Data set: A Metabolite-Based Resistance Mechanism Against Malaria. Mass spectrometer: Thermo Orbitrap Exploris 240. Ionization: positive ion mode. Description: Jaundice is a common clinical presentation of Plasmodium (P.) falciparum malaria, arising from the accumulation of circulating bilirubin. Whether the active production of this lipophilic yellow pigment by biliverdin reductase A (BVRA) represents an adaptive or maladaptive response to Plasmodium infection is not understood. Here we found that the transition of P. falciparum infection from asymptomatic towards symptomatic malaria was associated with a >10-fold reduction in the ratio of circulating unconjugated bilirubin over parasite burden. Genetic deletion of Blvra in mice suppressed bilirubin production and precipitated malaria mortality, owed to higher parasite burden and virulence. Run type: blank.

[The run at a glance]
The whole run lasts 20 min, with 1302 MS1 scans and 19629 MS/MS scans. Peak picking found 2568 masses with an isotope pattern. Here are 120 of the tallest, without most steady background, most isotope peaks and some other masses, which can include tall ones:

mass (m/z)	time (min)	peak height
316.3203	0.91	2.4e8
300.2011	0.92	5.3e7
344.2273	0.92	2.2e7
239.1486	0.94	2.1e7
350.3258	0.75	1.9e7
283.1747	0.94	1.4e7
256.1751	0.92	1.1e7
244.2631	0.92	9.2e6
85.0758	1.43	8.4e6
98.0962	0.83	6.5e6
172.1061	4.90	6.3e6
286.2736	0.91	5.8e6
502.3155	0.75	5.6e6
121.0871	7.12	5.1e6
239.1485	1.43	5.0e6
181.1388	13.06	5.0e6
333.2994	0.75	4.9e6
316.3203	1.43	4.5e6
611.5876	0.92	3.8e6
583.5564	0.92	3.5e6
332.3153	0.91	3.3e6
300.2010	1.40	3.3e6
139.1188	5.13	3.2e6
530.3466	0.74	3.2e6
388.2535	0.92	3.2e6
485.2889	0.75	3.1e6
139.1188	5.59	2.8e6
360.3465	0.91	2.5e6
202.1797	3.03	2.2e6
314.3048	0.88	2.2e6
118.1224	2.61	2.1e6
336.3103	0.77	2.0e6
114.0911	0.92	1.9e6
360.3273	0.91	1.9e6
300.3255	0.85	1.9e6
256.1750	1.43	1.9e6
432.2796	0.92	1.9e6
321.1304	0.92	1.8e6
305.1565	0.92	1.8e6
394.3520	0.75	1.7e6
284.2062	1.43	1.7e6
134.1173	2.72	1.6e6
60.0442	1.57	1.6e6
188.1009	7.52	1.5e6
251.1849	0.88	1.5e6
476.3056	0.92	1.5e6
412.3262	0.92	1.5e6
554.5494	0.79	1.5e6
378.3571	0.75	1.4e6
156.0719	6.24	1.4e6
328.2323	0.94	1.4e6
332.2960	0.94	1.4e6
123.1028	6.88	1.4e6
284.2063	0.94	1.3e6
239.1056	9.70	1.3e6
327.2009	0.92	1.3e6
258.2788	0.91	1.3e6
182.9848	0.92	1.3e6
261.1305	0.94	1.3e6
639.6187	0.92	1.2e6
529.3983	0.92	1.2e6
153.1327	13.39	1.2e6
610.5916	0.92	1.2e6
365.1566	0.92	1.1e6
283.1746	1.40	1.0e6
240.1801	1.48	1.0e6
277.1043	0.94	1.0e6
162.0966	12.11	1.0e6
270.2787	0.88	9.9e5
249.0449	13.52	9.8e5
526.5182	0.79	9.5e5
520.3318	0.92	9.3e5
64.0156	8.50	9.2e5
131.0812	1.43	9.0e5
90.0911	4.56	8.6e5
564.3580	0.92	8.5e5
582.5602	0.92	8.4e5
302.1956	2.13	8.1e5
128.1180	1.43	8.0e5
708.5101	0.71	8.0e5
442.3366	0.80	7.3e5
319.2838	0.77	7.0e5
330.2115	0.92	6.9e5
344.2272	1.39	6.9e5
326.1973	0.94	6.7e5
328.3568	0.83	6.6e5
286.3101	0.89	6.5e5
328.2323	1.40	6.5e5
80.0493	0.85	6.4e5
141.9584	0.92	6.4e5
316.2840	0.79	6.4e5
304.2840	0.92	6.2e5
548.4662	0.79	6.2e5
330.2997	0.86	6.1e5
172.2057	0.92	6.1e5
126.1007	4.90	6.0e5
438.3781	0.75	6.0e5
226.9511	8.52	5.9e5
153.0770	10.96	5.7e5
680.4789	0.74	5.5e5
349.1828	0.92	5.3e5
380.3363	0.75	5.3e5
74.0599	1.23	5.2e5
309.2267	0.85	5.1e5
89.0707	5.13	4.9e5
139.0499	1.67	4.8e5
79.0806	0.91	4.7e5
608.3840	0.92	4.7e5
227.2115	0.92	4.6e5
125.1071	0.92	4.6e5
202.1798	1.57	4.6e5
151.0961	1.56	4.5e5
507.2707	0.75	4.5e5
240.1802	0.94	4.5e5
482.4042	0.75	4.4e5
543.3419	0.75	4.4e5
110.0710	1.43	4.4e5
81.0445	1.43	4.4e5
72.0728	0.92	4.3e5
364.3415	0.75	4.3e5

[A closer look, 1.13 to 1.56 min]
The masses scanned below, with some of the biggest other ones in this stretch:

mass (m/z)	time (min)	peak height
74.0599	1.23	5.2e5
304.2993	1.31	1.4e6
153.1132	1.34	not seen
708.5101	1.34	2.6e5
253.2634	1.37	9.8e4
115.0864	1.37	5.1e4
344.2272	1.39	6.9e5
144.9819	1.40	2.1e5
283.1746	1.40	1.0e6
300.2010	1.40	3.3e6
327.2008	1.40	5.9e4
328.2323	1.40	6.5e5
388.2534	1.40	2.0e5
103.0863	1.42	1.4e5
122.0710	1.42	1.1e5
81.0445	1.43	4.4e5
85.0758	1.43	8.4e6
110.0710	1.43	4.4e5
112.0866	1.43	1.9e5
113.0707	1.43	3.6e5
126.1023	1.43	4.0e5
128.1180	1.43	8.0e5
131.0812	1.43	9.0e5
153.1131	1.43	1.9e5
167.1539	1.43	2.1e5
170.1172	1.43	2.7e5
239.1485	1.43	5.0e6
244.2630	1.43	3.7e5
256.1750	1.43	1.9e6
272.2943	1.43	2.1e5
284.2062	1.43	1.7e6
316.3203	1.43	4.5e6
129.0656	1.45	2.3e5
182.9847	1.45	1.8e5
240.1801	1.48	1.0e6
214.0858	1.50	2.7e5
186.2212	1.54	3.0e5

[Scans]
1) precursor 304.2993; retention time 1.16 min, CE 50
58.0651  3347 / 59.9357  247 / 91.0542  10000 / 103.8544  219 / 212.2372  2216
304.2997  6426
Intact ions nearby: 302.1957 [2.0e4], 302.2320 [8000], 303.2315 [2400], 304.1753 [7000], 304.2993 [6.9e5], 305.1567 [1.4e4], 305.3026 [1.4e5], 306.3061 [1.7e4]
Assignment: Ion formula C21H38N+; adduct and structure open.

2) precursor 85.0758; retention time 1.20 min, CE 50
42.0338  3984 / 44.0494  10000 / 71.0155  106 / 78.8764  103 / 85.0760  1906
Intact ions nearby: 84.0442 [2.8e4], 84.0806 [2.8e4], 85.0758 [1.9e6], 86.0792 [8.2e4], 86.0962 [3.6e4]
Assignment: Assigned product ions: 44.0494 C2H6N+, 42.0338 C2H4N+. Ion formula C4H9N2+; adduct and structure open.

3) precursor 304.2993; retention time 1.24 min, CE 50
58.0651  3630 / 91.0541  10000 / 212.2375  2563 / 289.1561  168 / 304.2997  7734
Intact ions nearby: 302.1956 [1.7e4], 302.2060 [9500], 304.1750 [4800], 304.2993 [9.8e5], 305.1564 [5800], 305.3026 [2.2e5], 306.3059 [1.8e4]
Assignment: Benzododecinium, CCCCCCCCCCCC[N+](C)(C)Cc1ccccc1 or a close isomer (C21H38N, [M]+).

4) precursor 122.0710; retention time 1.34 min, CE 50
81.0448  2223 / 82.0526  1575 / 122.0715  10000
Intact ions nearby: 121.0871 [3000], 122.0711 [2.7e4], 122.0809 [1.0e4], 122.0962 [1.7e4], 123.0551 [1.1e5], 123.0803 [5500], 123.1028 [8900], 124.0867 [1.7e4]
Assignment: Ion formula C6H8N3+; adduct and structure open.

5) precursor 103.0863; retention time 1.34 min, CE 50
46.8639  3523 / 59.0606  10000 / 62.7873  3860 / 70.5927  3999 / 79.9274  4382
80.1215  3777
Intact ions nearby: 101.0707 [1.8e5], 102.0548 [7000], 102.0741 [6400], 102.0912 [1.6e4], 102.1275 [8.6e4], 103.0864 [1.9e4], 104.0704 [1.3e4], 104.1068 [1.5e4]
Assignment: Ion formula C4H11N2O+; adduct and structure open. A better scan would help confirm this. Much of the strong signal is not assigned to this ion.

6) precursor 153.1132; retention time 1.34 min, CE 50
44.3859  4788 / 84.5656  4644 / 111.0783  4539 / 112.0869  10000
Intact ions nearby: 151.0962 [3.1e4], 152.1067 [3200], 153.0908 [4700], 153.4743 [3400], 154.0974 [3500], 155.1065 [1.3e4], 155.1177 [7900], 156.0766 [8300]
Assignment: Ion formula C7H13N4+; adduct and structure open. A better scan would help confirm this.

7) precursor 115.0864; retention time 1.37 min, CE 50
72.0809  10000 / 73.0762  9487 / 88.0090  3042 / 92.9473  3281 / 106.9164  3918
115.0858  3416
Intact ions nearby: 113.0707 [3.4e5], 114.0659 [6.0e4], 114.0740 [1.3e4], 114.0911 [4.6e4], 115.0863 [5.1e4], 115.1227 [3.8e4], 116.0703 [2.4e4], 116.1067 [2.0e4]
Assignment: Ion formula C5H11N2O+; adduct and structure open.

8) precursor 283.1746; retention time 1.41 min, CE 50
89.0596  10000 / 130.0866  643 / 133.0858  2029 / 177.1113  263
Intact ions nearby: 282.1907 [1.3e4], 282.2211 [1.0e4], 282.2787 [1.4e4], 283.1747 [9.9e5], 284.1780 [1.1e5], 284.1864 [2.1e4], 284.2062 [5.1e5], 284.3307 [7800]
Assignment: Hexaethylene glycol, OCCOCCOCCOCCOCCOCCO; C12H26O7, [M+H]+. No standard was run.
Ranked candidates for C12H26O7 [M+H]+:
  Hexaethylene glycol, OCCOCCOCCOCCOCCOCCO, p=0.94
  something else, p=0.06

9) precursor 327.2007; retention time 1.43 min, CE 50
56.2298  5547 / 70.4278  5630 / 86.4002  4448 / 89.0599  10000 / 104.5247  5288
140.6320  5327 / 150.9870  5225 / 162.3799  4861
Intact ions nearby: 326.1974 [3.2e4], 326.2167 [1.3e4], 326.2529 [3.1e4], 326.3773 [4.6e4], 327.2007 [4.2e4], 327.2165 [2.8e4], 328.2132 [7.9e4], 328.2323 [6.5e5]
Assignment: Ion formula C14H31O8+; adduct and structure open. Another ion of the same compound would help confirm this. Much of the strong signal is not assigned to this ion. The spectrum may be mixed.

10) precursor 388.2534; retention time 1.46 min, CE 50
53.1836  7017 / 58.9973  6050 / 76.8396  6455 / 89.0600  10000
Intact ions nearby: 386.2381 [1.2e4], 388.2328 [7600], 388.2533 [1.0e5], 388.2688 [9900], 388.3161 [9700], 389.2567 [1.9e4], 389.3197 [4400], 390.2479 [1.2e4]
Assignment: Ion formula probably C16H38NO9+. A better scan would help confirm this. Much of the strong signal is not assigned to this ion.

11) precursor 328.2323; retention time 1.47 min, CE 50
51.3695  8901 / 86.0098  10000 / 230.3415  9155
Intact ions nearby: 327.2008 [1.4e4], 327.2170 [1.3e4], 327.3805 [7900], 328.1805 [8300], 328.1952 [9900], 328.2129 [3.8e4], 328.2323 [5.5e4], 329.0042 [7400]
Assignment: Ion formula C14H34NO7+; adduct and structure open. A better scan would help confirm this. Much of the strong signal is not assigned to this ion. The spectrum may be mixed.

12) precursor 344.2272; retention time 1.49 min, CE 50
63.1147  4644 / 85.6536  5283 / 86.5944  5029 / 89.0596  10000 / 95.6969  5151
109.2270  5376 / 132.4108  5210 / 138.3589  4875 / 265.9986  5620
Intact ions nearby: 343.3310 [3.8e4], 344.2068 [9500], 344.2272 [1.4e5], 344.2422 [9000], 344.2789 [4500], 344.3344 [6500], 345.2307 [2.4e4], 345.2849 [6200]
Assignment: Ion formula C14H34NO8+; adduct and structure open. A better scan would help confirm this. Much of the strong signal is not assigned to this ion.

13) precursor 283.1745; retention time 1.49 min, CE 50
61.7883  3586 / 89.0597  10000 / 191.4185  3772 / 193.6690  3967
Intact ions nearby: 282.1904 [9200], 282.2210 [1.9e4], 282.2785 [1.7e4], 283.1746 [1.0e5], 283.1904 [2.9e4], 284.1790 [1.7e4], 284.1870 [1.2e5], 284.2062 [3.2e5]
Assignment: Ion formula C12H27O7+; adduct and structure open. Another ion of the same compound would help confirm this. Much of the strong signal is not assigned to this ion.

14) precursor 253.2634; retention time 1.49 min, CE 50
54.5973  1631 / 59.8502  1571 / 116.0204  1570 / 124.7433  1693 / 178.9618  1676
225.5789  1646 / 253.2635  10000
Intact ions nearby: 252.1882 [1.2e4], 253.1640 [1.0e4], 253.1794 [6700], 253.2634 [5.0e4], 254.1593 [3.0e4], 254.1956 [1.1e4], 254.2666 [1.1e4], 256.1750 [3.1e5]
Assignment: Ion formula C16H33N2+; adduct and structure open. A better scan would help confirm this.

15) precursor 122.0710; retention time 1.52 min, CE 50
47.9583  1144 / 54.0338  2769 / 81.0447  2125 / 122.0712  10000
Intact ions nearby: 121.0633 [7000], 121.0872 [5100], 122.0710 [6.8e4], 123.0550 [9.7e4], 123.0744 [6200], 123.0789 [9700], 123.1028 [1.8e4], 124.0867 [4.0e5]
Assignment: Ion formula C6H8N3+; adduct and structure open.

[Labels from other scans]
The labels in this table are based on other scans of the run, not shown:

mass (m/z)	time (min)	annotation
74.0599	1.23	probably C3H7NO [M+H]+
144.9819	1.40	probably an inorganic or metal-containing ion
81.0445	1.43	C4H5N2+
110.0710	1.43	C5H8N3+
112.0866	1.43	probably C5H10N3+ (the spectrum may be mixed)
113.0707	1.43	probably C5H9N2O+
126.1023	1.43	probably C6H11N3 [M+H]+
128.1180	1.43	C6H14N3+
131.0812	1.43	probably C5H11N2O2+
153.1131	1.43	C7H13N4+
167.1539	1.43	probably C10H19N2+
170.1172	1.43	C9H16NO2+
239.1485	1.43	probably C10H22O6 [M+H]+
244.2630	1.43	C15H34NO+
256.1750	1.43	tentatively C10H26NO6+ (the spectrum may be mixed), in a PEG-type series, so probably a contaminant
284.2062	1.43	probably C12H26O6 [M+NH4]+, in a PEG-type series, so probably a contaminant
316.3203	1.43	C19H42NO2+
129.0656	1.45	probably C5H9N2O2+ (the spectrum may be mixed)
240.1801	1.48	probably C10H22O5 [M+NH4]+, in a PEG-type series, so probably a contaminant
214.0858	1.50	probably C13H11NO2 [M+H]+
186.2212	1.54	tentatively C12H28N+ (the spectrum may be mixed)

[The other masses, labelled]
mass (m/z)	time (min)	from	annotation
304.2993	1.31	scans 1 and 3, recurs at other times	Benzododecinium or an isomer, C21H38N [M]+, usually a lab contaminant (perhaps background, or a peak's tail)
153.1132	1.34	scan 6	probably C7H13N4+ (not in the survey scan, so doubtful)
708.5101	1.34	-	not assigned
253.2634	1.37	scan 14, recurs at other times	probably C16H33N2+ (perhaps background, or a peak's tail)
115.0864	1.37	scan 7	C5H11N2O+
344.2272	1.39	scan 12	probably C14H34NO8+ (the spectrum may be mixed), in a PEG-type series, so probably a contaminant
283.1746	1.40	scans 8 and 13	Hexaethylene glycol, C12H26O7 [M+H]+, usually a lab contaminant
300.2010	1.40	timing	probably [M+NH4]+ of the molecule that gives 283.1746 (Hexaethylene glycol), usually a lab contaminant
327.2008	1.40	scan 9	probably C14H31O8+ (the spectrum may be mixed)
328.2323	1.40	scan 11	probably C14H34NO7+ (the spectrum may be mixed), in a PEG-type series, so probably a contaminant
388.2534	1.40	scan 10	tentatively C16H38NO9+ (the spectrum may be mixed), in a PEG-type series, so probably a contaminant
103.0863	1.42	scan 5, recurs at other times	probably C4H11N2O+ (the spectrum may be mixed) (perhaps background, or a peak's tail)
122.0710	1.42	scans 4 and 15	C6H8N3+
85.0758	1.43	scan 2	C4H9N2+
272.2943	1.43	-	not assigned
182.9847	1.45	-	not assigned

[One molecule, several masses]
- At 1.40 min, 2 masses probably come from one molecule, Hexaethylene glycol (C12H26O7), usually a lab contaminant: 283.1746 [M+H]+ and 300.2010 [M+NH4]+.